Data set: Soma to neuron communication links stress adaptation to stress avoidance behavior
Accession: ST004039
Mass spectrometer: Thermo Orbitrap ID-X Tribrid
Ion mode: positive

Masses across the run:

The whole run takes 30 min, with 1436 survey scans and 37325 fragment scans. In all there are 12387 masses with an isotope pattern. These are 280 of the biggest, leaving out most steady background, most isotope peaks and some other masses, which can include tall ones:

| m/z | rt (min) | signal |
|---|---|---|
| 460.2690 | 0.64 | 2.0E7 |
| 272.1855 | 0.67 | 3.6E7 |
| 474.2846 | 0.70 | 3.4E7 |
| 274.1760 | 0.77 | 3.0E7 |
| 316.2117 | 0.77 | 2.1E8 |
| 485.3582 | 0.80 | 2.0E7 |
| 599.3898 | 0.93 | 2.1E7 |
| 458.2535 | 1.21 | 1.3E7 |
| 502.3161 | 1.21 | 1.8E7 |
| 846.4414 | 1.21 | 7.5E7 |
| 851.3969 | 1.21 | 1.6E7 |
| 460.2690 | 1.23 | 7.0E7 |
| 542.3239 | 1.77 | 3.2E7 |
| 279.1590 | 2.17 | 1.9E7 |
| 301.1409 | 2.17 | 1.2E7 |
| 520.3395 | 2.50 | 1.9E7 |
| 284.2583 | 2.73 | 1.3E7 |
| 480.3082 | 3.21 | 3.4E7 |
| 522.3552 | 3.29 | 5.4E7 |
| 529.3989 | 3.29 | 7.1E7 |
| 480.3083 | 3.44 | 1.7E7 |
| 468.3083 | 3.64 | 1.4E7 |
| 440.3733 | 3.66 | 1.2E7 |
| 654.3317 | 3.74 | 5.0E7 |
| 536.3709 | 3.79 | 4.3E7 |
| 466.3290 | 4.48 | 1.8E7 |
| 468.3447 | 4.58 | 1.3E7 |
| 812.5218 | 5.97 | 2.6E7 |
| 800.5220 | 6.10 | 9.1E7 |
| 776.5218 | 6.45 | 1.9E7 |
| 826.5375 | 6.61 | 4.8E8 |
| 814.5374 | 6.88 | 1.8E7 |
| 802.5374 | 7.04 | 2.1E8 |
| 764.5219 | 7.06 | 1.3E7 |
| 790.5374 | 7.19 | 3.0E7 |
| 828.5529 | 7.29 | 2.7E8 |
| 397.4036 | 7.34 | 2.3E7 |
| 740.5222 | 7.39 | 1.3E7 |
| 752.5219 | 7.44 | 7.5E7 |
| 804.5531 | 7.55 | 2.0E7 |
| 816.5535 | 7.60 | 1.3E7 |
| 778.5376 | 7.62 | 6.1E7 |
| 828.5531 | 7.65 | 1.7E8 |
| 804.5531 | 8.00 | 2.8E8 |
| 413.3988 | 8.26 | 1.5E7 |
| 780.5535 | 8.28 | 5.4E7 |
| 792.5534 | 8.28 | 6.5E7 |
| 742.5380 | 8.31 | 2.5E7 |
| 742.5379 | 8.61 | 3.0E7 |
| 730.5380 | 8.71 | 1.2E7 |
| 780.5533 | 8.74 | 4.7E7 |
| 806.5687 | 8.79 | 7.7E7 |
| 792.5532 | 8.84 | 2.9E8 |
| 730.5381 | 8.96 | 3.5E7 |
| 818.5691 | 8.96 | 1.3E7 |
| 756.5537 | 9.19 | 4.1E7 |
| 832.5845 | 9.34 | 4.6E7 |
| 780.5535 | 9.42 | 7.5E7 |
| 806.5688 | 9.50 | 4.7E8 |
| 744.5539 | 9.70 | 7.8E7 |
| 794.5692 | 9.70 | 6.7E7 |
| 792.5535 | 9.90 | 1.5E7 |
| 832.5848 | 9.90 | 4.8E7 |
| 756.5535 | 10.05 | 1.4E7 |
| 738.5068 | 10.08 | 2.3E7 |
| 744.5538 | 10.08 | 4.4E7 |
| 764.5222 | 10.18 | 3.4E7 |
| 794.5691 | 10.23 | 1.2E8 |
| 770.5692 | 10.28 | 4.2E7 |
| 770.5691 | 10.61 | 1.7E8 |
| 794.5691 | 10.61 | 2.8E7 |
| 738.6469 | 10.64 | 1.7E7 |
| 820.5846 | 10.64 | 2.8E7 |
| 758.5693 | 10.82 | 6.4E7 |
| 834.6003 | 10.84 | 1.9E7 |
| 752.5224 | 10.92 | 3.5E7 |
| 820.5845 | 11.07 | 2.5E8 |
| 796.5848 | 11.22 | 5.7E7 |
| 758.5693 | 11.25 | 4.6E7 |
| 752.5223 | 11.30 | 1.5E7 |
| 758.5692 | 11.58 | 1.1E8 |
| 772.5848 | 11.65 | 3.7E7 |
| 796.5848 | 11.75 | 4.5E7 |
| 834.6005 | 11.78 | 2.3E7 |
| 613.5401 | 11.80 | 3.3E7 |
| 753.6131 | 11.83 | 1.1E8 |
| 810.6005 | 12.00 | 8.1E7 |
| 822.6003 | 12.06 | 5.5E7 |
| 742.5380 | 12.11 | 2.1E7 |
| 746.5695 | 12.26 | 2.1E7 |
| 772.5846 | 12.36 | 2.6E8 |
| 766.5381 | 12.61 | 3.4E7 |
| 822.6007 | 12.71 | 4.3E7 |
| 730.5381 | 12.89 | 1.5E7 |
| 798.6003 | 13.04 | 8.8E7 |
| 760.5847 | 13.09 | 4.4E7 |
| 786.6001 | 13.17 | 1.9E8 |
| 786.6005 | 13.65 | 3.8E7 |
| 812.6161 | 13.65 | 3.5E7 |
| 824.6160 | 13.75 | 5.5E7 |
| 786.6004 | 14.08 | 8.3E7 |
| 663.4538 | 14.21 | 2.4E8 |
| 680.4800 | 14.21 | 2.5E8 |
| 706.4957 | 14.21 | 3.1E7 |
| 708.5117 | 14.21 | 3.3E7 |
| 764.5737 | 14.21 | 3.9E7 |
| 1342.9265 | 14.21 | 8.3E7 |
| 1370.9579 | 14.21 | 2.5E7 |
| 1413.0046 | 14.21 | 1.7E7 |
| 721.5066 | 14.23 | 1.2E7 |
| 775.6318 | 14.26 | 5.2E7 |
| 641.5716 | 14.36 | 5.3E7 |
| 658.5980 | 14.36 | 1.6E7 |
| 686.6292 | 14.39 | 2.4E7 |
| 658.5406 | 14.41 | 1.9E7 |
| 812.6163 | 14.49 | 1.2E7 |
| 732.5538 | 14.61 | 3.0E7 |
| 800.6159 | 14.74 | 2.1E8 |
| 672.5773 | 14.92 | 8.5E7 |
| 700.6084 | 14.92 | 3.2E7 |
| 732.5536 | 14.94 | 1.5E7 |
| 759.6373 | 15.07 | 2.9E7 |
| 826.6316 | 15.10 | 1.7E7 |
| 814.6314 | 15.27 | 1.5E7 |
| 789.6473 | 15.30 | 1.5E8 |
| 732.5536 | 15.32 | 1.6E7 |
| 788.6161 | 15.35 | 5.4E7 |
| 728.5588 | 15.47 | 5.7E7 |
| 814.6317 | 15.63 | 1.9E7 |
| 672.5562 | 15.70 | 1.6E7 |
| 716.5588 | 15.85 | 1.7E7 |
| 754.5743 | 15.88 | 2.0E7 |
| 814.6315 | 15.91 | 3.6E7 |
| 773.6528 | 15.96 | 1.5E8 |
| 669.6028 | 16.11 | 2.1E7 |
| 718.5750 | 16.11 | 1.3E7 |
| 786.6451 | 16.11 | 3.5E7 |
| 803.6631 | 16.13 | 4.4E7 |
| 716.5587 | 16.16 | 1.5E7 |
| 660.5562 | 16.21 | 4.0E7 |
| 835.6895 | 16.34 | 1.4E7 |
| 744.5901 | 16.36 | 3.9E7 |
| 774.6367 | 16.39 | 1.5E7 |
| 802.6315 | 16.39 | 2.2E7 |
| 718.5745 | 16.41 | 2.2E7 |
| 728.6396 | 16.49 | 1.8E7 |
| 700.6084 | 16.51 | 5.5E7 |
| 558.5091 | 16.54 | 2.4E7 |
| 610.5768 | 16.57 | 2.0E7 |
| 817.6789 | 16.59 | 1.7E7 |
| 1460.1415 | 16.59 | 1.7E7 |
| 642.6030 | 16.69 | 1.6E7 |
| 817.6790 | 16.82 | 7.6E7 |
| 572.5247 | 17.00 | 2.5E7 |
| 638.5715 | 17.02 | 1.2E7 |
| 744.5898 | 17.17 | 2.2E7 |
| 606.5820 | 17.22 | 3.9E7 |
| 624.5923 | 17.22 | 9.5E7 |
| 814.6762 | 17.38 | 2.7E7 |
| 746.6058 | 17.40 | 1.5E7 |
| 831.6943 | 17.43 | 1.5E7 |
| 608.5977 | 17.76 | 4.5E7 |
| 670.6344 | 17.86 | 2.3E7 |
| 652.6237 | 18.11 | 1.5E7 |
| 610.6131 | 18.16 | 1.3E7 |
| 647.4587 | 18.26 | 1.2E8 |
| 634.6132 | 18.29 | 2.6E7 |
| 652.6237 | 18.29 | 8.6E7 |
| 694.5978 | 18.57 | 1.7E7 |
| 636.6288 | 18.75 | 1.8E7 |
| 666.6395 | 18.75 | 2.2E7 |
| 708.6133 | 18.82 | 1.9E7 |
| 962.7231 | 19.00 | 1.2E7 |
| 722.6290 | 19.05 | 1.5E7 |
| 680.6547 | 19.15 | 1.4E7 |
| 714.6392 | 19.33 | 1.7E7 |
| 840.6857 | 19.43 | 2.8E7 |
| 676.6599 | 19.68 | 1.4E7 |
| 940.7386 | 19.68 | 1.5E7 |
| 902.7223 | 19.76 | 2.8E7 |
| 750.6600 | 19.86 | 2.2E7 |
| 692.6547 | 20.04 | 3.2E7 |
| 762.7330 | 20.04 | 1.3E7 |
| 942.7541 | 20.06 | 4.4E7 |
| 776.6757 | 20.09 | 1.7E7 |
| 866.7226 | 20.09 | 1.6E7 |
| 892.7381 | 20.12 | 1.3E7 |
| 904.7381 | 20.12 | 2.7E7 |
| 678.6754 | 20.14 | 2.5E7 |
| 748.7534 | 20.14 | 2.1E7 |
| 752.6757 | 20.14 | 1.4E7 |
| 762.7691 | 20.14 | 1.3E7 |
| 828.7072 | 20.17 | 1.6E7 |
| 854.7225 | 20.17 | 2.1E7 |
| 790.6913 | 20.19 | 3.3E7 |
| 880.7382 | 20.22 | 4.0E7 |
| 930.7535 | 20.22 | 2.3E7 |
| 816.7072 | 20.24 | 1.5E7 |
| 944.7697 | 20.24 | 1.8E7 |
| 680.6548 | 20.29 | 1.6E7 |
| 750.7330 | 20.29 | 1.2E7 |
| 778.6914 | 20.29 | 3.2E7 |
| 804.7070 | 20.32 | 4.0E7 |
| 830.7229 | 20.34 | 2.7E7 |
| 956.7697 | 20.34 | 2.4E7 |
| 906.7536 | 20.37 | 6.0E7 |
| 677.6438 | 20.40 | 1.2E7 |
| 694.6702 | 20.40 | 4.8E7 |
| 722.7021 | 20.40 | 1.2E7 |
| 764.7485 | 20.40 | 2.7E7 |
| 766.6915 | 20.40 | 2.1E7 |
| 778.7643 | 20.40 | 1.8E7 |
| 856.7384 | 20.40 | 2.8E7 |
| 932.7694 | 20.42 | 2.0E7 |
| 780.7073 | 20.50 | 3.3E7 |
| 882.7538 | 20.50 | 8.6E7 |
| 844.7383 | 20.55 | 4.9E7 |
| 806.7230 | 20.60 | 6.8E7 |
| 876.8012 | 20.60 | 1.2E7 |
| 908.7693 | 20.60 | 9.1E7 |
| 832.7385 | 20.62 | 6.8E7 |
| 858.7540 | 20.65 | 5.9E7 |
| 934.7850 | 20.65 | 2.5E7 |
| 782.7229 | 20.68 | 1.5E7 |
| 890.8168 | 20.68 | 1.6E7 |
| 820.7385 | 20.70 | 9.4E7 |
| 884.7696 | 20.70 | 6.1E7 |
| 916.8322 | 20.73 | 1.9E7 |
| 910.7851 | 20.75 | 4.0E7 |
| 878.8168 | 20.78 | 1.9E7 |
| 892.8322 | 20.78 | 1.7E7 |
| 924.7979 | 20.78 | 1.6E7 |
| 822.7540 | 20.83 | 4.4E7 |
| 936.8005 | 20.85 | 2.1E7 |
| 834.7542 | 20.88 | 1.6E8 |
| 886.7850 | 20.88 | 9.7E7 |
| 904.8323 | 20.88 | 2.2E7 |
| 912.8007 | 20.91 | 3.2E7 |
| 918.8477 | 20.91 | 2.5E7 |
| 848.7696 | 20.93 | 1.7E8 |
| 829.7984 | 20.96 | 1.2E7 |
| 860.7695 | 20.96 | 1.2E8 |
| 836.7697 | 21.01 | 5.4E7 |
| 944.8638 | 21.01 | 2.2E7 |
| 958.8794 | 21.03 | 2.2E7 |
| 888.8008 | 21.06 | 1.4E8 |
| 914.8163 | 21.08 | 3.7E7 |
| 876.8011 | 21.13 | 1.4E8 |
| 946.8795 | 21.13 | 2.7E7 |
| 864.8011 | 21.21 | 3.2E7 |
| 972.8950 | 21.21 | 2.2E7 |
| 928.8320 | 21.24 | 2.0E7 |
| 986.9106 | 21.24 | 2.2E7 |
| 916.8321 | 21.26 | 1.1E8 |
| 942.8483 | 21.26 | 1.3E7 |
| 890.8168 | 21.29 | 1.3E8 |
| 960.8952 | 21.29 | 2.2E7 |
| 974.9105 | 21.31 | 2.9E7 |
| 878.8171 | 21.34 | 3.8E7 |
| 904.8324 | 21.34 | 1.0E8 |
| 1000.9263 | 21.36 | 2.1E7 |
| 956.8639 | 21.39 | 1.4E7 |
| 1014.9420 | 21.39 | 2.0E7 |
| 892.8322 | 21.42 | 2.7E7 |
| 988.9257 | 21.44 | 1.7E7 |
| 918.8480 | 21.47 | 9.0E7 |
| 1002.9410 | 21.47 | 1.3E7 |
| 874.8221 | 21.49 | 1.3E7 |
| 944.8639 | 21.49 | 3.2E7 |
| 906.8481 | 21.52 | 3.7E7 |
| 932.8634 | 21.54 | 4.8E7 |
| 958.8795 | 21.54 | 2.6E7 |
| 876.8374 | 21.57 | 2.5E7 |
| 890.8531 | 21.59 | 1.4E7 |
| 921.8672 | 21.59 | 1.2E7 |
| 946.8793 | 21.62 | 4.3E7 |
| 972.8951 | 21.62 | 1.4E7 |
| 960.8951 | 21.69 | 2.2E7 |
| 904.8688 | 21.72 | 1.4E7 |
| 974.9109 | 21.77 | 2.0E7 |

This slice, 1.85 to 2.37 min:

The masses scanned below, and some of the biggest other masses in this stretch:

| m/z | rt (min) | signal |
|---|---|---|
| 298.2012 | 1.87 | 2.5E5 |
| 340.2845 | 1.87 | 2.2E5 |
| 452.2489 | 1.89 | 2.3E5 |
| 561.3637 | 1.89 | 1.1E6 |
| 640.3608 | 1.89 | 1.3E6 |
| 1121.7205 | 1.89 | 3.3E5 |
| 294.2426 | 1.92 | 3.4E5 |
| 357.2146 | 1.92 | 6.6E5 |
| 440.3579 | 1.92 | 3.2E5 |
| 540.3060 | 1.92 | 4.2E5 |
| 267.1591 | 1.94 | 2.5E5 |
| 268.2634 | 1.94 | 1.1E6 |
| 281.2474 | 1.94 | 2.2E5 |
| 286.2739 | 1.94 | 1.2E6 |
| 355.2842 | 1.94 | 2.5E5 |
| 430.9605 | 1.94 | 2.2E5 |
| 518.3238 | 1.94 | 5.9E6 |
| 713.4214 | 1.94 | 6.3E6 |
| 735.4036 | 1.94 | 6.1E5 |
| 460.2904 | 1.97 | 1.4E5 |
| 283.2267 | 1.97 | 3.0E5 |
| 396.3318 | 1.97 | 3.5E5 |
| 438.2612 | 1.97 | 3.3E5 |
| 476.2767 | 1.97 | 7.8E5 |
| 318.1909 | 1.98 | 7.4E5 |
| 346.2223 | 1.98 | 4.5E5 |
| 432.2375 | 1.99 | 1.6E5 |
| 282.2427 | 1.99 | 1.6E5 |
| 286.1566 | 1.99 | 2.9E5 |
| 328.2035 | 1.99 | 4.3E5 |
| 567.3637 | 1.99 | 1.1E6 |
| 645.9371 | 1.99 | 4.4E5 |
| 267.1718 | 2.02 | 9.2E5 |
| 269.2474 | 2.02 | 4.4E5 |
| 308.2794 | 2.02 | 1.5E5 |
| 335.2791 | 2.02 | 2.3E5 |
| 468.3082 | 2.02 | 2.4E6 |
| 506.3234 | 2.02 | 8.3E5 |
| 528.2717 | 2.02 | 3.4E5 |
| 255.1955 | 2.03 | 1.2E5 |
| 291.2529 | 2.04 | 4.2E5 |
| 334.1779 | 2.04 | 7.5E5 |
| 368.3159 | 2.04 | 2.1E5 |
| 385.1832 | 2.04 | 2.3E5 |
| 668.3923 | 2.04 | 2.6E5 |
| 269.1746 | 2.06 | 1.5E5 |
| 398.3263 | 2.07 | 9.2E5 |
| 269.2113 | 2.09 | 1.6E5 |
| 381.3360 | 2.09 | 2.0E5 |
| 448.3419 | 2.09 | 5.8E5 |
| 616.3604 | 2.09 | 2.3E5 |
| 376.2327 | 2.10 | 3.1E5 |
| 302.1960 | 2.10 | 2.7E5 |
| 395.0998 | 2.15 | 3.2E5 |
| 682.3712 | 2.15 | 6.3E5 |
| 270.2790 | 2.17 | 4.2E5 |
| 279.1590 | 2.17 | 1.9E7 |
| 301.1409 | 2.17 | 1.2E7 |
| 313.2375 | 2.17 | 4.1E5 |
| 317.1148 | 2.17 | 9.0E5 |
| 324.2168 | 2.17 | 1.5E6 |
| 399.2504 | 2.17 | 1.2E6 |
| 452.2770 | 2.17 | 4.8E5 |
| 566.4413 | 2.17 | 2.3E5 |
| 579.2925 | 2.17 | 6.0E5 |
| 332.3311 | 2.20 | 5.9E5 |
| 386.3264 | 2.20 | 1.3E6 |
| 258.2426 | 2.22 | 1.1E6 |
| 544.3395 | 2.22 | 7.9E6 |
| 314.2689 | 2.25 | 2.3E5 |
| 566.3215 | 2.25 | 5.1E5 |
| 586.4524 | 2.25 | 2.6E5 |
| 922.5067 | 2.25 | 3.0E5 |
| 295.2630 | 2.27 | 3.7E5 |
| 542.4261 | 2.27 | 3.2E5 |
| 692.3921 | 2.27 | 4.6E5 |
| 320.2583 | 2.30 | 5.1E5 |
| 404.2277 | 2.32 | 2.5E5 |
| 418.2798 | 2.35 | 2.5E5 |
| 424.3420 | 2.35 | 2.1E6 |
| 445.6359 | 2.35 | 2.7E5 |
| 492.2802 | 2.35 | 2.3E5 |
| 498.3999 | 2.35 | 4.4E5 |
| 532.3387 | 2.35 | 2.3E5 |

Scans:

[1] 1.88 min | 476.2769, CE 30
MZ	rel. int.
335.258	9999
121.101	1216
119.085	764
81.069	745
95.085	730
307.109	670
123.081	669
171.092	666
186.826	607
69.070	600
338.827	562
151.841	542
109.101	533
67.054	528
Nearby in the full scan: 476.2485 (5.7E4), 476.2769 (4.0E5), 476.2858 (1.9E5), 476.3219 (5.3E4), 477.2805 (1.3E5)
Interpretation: Lipid: LPE 18:3 (C23H42NO7P, [M+H]+). Double-bond position and branching are not determined.
Annotated peaks: m/z 67.054 C5H7+ | m/z 69.070 C5H9+ | m/z 81.069 C6H9+ | m/z 95.085 C7H11+ | m/z 109.101 C8H13+ | m/z 119.085 C9H11+ | m/z 121.101 C9H13+ | m/z 335.258 C21H35O3+

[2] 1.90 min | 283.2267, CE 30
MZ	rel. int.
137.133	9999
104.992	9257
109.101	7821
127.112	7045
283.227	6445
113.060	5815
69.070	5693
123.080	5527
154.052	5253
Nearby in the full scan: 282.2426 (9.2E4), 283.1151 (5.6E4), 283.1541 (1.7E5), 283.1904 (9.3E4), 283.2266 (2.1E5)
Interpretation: Ion formula probably C17H31O3+. Confidence 0.65. The spectrum may be mixed.
Ranked candidates for C17H30O3 [M+H]+: 3-methylbut-2-enyl 2-(3-hydroxy-2-pentylcyclopentyl)acetate, CCCCCC1C(O)CCC1CC(=O)OCC=C(C)C 0.22 | CCC(C)C(=O)OC(C)OC1C2(C)CCC(C2)C1(C)C 0.10 | CCC(C)C(=O)OC(C)OC1CC2CCC1(C)C2(C)C 0.07 | other 0.61
Annotated peaks: m/z 69.070 C5H9+ | m/z 109.101 C8H13+ | m/z 113.060 C6H9O2+ | m/z 123.080 C8H11O+ | m/z 127.112 C8H15O+ | m/z 137.133 C10H17+ | m/z 283.227 precursor

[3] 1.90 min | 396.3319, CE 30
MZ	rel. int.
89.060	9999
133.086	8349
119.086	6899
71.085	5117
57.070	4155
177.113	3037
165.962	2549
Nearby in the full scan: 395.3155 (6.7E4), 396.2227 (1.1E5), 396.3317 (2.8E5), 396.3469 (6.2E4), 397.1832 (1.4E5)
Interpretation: Ion formula probably C20H46NO6+. Confidence 0.69.
Ranked candidates for C20H42O6 [M+NH4]+: 2-[2-[2-[2-(2-decoxyethoxy)ethoxy]ethoxy]ethoxy]ethanol, CCCCCCCCCCOCCOCCOCCOCCOCCO 0.12 | CCCCC(CC)CCCOCCOCCOCCOCCOCCO 0.05 | other 0.83
Annotated peaks: m/z 57.070 C4H9+ | m/z 71.085 C5H11+ | m/z 89.060 C4H9O2+ | m/z 119.086 C9H11+ | m/z 133.086 C6H13O3+ | m/z 177.113 C8H17O4+

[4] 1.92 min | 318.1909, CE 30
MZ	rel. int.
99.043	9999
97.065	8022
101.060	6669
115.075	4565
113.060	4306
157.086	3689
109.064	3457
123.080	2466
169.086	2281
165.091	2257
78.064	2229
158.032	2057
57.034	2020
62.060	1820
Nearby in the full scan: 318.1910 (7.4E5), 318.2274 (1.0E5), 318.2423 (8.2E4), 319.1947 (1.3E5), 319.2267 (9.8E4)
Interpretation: Ion formula probably C15H28NO6+. Confidence 0.87.
Annotated peaks: m/z 57.034 C3H5O+ | m/z 97.065 C6H9O+ | m/z 99.043 C5H7O2+ | m/z 101.060 C5H9O2+ | m/z 109.064 C7H9O+ | m/z 113.060 C6H9O2+ | m/z 115.075 C6H11O2+ | m/z 123.080 C8H11O+ | m/z 157.086 C8H13O3+ | m/z 165.091 C10H13O2+ | m/z 169.086 C9H13O3+

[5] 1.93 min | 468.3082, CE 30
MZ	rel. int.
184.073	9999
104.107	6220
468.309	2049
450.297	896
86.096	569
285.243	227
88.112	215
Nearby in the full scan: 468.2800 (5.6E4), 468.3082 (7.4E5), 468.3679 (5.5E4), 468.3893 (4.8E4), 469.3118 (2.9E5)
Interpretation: [M+H]+ of LPC 14:0, C22H46NO7P (rule-based lipid annotation).
Annotated peaks: m/z 86.096 C5H12N+ | m/z 104.107 C5H14NO+ | m/z 184.073 C5H15NO4P+ | m/z 450.297 C22H45NO6P+ | m/z 468.309 precursor

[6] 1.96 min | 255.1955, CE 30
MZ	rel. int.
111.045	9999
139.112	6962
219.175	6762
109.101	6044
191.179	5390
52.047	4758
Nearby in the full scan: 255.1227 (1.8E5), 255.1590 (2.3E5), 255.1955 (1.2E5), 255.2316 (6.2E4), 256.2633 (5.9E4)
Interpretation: Ion formula probably C15H27O3+. Confidence 0.88. The spectrum may be mixed.
Ranked candidates for C15H26O3 [M+H]+: Orientalol E, CC(C)C12CCC(C)(O1)C1CCC(C)(O)C1C2O 0.16 | CC1(O)CCC2(C)C3CCC(C)(C)C2(O3)C(O)C1 0.15 | CC1CCC(CC2(C(=O)O)CCC(C)(C)CC2)O1 0.06 | other 0.63
Annotated peaks: m/z 109.101 C8H13+ | m/z 111.045 C6H7O2+ | m/z 139.112 C9H15O+ | m/z 191.179 C14H23+

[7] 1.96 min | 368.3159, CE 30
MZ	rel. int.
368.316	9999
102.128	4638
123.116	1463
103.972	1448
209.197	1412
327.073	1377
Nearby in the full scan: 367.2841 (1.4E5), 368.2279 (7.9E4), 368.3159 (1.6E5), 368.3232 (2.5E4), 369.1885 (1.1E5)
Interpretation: Ion formula probably C22H42NO3+. Confidence 0.72. The spectrum may be mixed.
Annotated peaks: m/z 102.128 C6H16N+ | m/z 123.116 C9H15+ | m/z 368.316 precursor

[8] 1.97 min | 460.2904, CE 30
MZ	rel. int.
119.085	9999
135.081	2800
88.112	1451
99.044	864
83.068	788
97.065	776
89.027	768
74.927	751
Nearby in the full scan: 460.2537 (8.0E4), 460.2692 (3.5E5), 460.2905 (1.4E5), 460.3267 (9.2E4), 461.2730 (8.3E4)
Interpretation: Formula candidates: C23H42NO8+, score 0.89. Under C23H42NO8+: fragment formulas: 135.081 C9H11O+, 119.085 C9H11+, 99.044 C5H7O2+, 97.065 C6H9O+. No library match. The spectrum may be mixed.

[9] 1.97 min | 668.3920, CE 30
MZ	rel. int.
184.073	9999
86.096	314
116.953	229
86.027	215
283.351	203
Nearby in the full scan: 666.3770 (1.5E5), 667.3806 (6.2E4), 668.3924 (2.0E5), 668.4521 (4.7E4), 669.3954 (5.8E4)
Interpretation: Formula candidates: C35H59NO9P+, score 0.61. Top candidate: [M+H]+ of C35H58NO9P. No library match.

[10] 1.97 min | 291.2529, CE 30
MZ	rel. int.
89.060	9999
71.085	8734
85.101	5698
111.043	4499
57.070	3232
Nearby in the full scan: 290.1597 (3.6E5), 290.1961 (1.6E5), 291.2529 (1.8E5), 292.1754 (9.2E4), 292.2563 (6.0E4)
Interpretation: Tentatively 2-[2-(2-decoxyethoxy)ethoxy]ethanol, CCCCCCCCCCOCCOCCOCCO or a related isomer (C16H34O4, [M+H]+). Confidence 0.52. Class: Organooxygen compounds.
Annotated peaks: m/z 57.070 C4H9+ | m/z 71.085 C5H11+ | m/z 85.101 C6H13+

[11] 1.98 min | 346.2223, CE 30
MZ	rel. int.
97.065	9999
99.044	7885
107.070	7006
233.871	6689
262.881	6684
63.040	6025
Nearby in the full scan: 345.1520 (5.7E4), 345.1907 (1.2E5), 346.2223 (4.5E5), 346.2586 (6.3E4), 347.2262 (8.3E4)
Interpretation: Ion formula probably C17H32NO6+. Confidence 0.72.
Annotated peaks: m/z 97.065 C6H9O+ | m/z 99.044 C5H7O2+ | m/z 107.070 C4H11O3+

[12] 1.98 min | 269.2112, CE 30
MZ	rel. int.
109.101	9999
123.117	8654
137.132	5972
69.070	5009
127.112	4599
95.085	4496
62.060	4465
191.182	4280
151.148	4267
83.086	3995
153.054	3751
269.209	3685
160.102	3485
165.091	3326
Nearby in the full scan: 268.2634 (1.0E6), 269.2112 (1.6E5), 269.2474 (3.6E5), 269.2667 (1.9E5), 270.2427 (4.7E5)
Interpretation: Ion formula probably C16H29O3+. Confidence 0.55. The spectrum may be mixed.
Annotated peaks: m/z 69.070 C5H9+ | m/z 83.086 C6H11+ | m/z 95.085 C7H11+ | m/z 109.101 C8H13+ | m/z 123.117 C9H15+ | m/z 127.112 C8H15O+ | m/z 137.132 C10H17+ | m/z 151.148 C11H19+ | m/z 269.209 precursor

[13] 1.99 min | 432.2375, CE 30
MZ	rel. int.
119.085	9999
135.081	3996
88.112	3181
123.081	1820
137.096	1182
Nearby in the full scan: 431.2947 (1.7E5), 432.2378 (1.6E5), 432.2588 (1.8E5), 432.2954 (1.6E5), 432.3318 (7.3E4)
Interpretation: Ion formula probably C24H34NO6+. Confidence 0.68. The spectrum may be mixed.
Annotated peaks: m/z 88.112 C5H14N+ | m/z 119.085 C9H11+ | m/z 123.081 C8H11O+ | m/z 135.081 C9H11O+ | m/z 137.096 C9H13O+

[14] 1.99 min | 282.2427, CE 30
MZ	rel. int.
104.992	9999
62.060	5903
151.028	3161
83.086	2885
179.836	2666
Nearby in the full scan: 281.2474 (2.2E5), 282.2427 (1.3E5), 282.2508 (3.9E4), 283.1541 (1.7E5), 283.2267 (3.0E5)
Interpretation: Ion formula probably C17H32NO2+. This scan alone may not settle the call. Some main peaks are unassigned, so the spectrum may be mixed. The spectrum may be mixed.

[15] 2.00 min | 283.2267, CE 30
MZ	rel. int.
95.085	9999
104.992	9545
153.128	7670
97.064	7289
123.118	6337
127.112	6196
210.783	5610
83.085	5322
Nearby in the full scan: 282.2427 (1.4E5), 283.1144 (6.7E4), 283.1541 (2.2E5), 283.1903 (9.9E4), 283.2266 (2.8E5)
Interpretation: Ion formula probably C17H31O3+. The spectrum may be mixed.

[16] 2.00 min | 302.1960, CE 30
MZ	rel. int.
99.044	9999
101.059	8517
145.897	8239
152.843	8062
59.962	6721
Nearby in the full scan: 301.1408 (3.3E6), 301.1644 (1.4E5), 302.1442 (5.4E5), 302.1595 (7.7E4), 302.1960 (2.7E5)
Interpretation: Ion formula probably C15H28NO5+. The spectrum may be mixed.

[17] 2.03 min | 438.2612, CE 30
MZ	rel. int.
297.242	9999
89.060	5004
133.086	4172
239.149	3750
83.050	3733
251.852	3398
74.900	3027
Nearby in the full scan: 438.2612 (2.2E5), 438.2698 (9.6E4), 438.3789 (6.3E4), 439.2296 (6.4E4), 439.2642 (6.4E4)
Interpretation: Ion formula probably C25H37NNaO4+. This spectrum alone may not be enough to confirm it. Confidence 0.63. The spectrum may be mixed.
Annotated peaks: m/z 83.050 C5H7O+ | m/z 297.242 C18H33O3+

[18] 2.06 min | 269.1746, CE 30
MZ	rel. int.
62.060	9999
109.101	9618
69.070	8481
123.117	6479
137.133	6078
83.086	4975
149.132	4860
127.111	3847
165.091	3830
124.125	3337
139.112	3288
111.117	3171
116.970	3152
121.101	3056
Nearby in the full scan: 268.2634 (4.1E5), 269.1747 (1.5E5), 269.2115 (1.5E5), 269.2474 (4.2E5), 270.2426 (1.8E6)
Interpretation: Ion formula probably C15H25O4+. Confidence 0.70. The spectrum may be mixed.
Annotated peaks: m/z 69.070 C5H9+ | m/z 83.086 C6H11+ | m/z 109.101 C8H13+ | m/z 111.117 C8H15+ | m/z 121.101 C9H13+ | m/z 123.117 C9H15+ | m/z 127.111 C8H15O+ | m/z 137.133 C10H17+ | m/z 139.112 C9H15O+ | m/z 149.132 C11H17+ | m/z 165.091 C10H13O2+

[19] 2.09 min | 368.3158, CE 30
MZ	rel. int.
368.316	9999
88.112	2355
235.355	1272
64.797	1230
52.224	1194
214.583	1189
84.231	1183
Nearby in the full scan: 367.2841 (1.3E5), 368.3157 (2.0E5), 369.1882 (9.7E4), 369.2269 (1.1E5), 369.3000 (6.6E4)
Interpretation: Composition C22H42NO3+; not identified further. This scan alone may not settle the call.

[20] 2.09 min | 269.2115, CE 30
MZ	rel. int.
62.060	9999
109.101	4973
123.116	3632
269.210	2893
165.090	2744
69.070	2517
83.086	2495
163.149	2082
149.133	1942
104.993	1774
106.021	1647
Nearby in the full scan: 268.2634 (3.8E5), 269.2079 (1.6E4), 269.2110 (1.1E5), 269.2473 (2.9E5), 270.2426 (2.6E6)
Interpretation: Ion formula probably C16H29O3+. This scan alone may not settle the call. The spectrum may be mixed.

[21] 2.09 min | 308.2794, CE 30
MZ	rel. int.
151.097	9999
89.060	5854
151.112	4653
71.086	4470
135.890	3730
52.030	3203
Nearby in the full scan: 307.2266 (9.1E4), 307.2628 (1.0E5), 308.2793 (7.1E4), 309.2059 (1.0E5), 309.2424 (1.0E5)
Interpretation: Ion C16H38NO4+, likely [M+NH4]+ of C16H34O4; structure open. Confidence 0.89. The spectrum may be mixed.
Ranked candidates for C16H34O4 [M+NH4]+: 2-[2-(2-decoxyethoxy)ethoxy]ethanol, CCCCCCCCCCOCCOCCOCCO 0.11 | 2-[2-[2-(3-methylnonoxy)ethoxy]ethoxy]ethanol, CCCCCCC(C)CCOCCOCCOCCO 0.09 | 2-[2-(2-decan-2-yloxyethoxy)ethoxy]ethanol, CCCCCCCCC(C)OCCOCCOCCO 0.06 | other 0.74
Annotated peaks: m/z 71.086 C5H11+ | m/z 151.097 C6H15O4+ | m/z 151.112 C10H15O+

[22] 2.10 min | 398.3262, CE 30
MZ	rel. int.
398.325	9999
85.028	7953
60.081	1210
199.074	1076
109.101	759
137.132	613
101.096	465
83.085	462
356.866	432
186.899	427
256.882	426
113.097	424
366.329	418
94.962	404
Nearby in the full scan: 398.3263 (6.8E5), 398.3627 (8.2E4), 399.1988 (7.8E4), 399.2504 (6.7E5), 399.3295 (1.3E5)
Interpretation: Ion formula probably C23H44NO4+. Confidence 0.83. Class: Fatty Acyls.
Annotated peaks: m/z 60.081 C3H10N+ | m/z 83.085 C6H11+ | m/z 85.028 C4H5O2+ | m/z 101.096 C6H13O+ | m/z 109.101 C8H13+ | m/z 113.097 C7H13O+ | m/z 137.132 C10H17+ | m/z 398.325 precursor

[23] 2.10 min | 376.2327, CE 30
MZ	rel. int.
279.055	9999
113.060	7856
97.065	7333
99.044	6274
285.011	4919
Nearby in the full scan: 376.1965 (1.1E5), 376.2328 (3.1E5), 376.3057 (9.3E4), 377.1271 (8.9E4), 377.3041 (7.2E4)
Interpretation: Ion formula probably C18H34NO7+. This scan alone may not settle the call. Confidence 0.70.
Annotated peaks: m/z 97.065 C6H9O+ | m/z 99.044 C5H7O2+ | m/z 113.060 C6H9O2+

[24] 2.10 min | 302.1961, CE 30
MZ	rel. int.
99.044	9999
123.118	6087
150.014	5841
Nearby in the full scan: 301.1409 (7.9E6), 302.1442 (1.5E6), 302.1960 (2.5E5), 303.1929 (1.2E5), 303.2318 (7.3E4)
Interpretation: Ion formula probably C15H28NO5+. The spectrum may be mixed.

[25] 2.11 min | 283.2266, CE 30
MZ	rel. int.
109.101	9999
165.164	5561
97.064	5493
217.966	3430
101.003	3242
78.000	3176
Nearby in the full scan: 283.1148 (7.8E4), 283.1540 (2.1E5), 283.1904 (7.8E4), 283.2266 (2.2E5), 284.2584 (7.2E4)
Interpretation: Composition C17H31O3+; not identified further. This scan alone may not settle the call. Confidence 0.95. The spectrum may be mixed.
Ranked candidates for C17H30O3 [M+H]+: [(4E)-5,9-dimethyldeca-4,8-dienyl] 2-methylpropyl carbonate, CC(C)=CCCC(C)=CCCCOC(=O)OCC(C)C 0.16 | CC=CCCC(C)=CCCC(C)OC(=O)OCC(C)C 0.05 | other 0.79
Annotated peaks: m/z 97.064 C6H9O+ | m/z 109.101 C8H13+ | m/z 165.164 C12H21+

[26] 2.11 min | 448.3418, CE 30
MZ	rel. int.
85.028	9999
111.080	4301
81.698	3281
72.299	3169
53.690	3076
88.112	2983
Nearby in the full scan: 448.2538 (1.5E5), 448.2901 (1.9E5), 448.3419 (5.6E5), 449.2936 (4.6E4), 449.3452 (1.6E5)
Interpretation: Composition C27H46NO4+; not identified further. Confidence 0.95.
Annotated peaks: m/z 85.028 C4H5O2+ | m/z 88.112 C5H14N+ | m/z 111.080 C7H11O+

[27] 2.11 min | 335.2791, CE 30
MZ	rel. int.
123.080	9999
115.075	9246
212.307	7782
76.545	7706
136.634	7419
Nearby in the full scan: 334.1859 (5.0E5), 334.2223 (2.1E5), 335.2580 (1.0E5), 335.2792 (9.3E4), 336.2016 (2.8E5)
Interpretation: Composition C18H39O5+; not identified further. This scan alone may not settle the call. The spectrum may be mixed.

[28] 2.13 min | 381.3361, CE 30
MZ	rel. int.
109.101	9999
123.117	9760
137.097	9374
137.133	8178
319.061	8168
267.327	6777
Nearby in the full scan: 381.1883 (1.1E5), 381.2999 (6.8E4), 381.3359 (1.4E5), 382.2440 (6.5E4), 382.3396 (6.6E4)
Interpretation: Ion formula probably C24H45O3+. Confidence 0.89. The spectrum may be mixed.
Ranked candidates for C24H44O3 [M+H]+: 2-[(4-cyclohexyl-1-ethenoxytridecan-4-yl)oxymethyl]oxirane, C=COCCCC(CCCCCCCCC)(OCC1CO1)C1CCCCC1 0.16 | 2-butoxyethyl octadeca-9,12-dienoate, CCCCCC=CCC=CCCCCCCCC(=O)OCCOCCCC 0.06 | CCCCCCCCCCC=CCC=CCCCC(C)C1OCC(CO)O1 0.03 | other 0.75
Annotated peaks: m/z 109.101 C8H13+ | m/z 123.117 C9H15+ | m/z 137.097 C9H13O+ | m/z 137.133 C10H17+

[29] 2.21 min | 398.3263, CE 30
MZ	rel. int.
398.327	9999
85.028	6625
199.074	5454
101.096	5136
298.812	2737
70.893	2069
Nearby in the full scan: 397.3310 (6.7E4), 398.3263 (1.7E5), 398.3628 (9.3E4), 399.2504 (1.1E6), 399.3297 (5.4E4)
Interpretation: Ion formula probably C23H44NO4+. This scan alone may not settle the call. Confidence 0.88. The spectrum may be mixed.
Annotated peaks: m/z 85.028 C4H5O2+ | m/z 101.096 C6H13O+ | m/z 398.327 precursor

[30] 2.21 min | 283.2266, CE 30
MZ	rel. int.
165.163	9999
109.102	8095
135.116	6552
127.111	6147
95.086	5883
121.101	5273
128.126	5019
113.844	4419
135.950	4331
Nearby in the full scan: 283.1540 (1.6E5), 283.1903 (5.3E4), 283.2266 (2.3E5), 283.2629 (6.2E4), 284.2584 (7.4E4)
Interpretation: Ion formula probably C17H31O3+. Confidence 0.76. The spectrum may be mixed.
Ranked candidates for C17H30O3 [M+H]+: [(4E)-5,9-dimethyldeca-4,8-dienyl] 2-methylpropyl carbonate, CC(C)=CCCC(C)=CCCCOC(=O)OCC(C)C 0.08 | CC(=O)OC(C)(C)C1CCC2(C)CCCC(C)C2(O)C1 0.03 | other 0.89
Annotated peaks: m/z 95.086 C7H11+ | m/z 109.102 C8H13+ | m/z 121.101 C9H13+ | m/z 127.111 C8H15O+ | m/z 135.116 C10H15+ | m/z 165.163 C12H21+

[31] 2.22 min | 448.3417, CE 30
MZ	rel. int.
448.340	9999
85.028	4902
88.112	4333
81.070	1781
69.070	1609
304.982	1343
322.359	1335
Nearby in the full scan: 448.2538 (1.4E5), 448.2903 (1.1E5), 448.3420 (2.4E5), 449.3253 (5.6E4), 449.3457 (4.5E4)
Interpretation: Ion formula probably C27H46NO4+. Confidence 0.52. The spectrum may be mixed.
Annotated peaks: m/z 69.070 C5H9+ | m/z 81.070 C6H9+ | m/z 85.028 C4H5O2+ | m/z 88.112 C5H14N+ | m/z 448.340 precursor

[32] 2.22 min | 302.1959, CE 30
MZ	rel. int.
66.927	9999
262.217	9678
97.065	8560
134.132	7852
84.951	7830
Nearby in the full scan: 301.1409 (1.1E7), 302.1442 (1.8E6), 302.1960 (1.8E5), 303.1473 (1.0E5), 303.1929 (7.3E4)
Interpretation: Composition C15H28NO5+; not identified further. This scan alone may not settle the call. The spectrum may be mixed.

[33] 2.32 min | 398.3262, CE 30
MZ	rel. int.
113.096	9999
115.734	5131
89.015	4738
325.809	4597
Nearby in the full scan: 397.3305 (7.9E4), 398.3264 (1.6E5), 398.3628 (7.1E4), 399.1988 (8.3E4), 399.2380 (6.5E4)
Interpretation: Ion formula probably C23H44NO4+. This scan alone may not settle the call. Some main peaks are unassigned, so the spectrum may be mixed. The spectrum may be mixed.

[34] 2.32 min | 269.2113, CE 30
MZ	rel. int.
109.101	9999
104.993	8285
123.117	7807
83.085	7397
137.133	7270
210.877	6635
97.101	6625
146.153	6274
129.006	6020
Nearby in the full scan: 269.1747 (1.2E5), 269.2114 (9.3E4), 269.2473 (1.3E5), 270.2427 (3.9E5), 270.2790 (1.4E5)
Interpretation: Composition C16H29O3+; not identified further. This scan alone may not settle the call. Confidence 0.97. The spectrum may be mixed.
Annotated peaks: m/z 83.085 C6H11+ | m/z 97.101 C7H13+ | m/z 109.101 C8H13+ | m/z 123.117 C9H15+ | m/z 137.133 C10H17+

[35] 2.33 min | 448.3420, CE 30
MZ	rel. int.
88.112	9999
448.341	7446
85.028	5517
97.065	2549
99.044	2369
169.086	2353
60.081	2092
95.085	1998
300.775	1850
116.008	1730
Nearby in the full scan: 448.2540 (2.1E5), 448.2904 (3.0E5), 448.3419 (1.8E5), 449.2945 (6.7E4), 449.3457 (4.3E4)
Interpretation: Composition C27H46NO4+; not identified further. Confidence 0.98.
Annotated peaks: m/z 60.081 C3H10N+ | m/z 85.028 C4H5O2+ | m/z 88.112 C5H14N+ | m/z 95.085 C7H11+ | m/z 97.065 C6H9O+ | m/z 99.044 C5H7O2+ | m/z 169.086 C9H13O3+ | m/z 448.341 precursor

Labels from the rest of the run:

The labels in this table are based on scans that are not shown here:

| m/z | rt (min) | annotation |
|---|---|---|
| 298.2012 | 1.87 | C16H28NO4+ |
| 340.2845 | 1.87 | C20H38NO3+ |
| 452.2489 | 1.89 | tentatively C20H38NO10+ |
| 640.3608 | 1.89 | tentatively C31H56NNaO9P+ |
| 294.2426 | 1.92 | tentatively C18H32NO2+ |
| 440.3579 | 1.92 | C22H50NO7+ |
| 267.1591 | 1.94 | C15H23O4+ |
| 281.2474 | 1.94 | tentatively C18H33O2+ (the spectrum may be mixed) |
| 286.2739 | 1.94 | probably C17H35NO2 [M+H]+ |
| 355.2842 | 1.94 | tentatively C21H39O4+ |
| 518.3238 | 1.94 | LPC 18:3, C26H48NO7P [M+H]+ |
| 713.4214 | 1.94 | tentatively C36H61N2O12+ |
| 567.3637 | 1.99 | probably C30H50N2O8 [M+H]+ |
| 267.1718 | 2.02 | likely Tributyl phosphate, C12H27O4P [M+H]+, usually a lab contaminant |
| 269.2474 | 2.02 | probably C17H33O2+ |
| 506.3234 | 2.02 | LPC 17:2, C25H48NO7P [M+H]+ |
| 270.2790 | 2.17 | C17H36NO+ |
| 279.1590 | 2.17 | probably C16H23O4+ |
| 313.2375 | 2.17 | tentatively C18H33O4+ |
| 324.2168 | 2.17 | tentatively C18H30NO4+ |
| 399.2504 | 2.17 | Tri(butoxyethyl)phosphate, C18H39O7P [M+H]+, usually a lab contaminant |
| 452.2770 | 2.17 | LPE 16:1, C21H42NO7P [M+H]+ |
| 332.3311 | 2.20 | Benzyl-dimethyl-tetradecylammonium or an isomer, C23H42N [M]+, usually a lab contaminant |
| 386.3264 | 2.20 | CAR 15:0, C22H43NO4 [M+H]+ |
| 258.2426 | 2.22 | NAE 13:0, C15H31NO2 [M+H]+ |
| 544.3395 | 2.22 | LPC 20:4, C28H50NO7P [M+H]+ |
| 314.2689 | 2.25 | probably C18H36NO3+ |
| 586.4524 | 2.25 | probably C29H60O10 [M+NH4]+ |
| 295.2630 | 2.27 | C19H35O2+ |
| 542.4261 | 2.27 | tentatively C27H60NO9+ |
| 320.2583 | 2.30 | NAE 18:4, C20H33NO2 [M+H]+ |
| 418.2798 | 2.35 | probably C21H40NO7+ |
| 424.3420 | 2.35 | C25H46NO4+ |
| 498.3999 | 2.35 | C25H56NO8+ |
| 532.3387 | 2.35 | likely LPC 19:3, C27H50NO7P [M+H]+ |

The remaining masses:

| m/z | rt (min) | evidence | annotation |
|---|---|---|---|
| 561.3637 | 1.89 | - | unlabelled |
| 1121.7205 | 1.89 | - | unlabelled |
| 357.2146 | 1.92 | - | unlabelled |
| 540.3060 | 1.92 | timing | probably [M+Na]+ of the molecule that gives 518.3238 (LPC 18:3) |
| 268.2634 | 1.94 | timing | probably [M+H-H2O]+ of the molecule that gives 286.2739 (C17H35NO2) |
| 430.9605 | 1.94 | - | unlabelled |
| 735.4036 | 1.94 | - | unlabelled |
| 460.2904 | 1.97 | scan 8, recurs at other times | unlabelled (perhaps background, or a peak's tail) |
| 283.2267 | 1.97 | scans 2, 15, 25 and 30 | tentatively C17H31O3+ (the spectrum may be mixed) |
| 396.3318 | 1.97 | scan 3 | tentatively C20H46NO6+ |
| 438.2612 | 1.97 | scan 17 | tentatively C25H37NNaO4+ (the spectrum may be mixed) |
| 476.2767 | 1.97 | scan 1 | LPE 18:3, C23H42NO7P [M+H]+ |
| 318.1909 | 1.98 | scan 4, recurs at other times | tentatively C15H28NO6+ (perhaps background, or a peak's tail) |
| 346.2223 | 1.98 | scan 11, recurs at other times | tentatively C17H32NO6+ (perhaps background, or a peak's tail) |
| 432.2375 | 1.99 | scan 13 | tentatively C24H34NO6+ (the spectrum may be mixed) |
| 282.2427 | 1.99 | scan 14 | tentatively C17H32NO2+ (the spectrum may be mixed) |
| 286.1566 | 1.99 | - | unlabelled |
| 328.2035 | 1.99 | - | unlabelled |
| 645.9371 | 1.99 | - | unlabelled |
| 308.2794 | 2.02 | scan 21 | probably C16H34O4 [M+NH4]+ (the spectrum may be mixed) |
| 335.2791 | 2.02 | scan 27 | probably C18H39O5+ (the spectrum may be mixed) |
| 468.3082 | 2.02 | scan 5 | LPC 14:0, C22H46NO7P [M+H]+ |
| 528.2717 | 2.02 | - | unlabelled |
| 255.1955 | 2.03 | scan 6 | tentatively C15H27O3+ (the spectrum may be mixed) |
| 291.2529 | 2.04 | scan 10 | tentatively 2-[2-(2-decoxyethoxy)ethoxy]ethanol or an isomer, C16H34O4 [M+H]+, usually a lab contaminant |
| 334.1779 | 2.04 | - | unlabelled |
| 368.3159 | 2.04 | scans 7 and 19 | tentatively C22H42NO3+ (the spectrum may be mixed) |
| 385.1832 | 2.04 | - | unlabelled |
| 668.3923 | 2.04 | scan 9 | unlabelled |
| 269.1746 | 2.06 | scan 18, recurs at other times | tentatively C15H25O4+ (the spectrum may be mixed) (perhaps background, or a peak's tail) |
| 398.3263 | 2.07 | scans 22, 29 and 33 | tentatively C23H44NO4+ |
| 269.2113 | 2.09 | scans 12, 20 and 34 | tentatively C16H29O3+ (the spectrum may be mixed) |
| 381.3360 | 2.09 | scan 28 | tentatively C24H45O3+ (the spectrum may be mixed) |
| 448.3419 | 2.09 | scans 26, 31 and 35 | C27H46NO4+ |
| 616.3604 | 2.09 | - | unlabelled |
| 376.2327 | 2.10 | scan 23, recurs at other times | tentatively C18H34NO7+ (perhaps background, or a peak's tail) |
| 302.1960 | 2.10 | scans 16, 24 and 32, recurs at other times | tentatively C15H28NO5+ (the spectrum may be mixed) (perhaps background, or a peak's tail) |
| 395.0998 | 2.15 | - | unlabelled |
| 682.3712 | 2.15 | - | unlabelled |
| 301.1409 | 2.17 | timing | probably [M+Na]+ of the molecule that gives 279.1590 (C16H22O4) |
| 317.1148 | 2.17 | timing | probably [M+K]+ of the molecule that gives 279.1590 (C16H22O4) |
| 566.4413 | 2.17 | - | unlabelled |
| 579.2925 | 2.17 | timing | probably [2M+Na]+ of the molecule that gives 279.1590 (C16H22O4) |
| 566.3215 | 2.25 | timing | probably [M+Na]+ of the molecule that gives 544.3395 (LPC 20:4) |
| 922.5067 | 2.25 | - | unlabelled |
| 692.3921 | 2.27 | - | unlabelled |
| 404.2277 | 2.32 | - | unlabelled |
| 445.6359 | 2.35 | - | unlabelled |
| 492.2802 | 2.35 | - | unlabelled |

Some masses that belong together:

- At 1.94 min, 2 masses probably come from one molecule, LPC 18:3 (C26H48NO7P): 518.3238 [M+H]+ and 540.3060 [M+Na]+.
- At 1.94 min, 2 masses probably come from one molecule, C17H35NO2: 286.2739 [M+H]+ and 268.2634 [M+H-H2O]+.
- At 2.17 min, 4 masses probably come from one molecule, C16H22O4: 279.1590 [M+H]+, 301.1409 [M+Na]+, 317.1148 [M+K]+ and 579.2925 [2M+Na]+.
- At 2.22 min, 2 masses probably come from one molecule, LPC 20:4 (C28H50NO7P): 544.3395 [M+H]+ and 566.3215 [M+Na]+.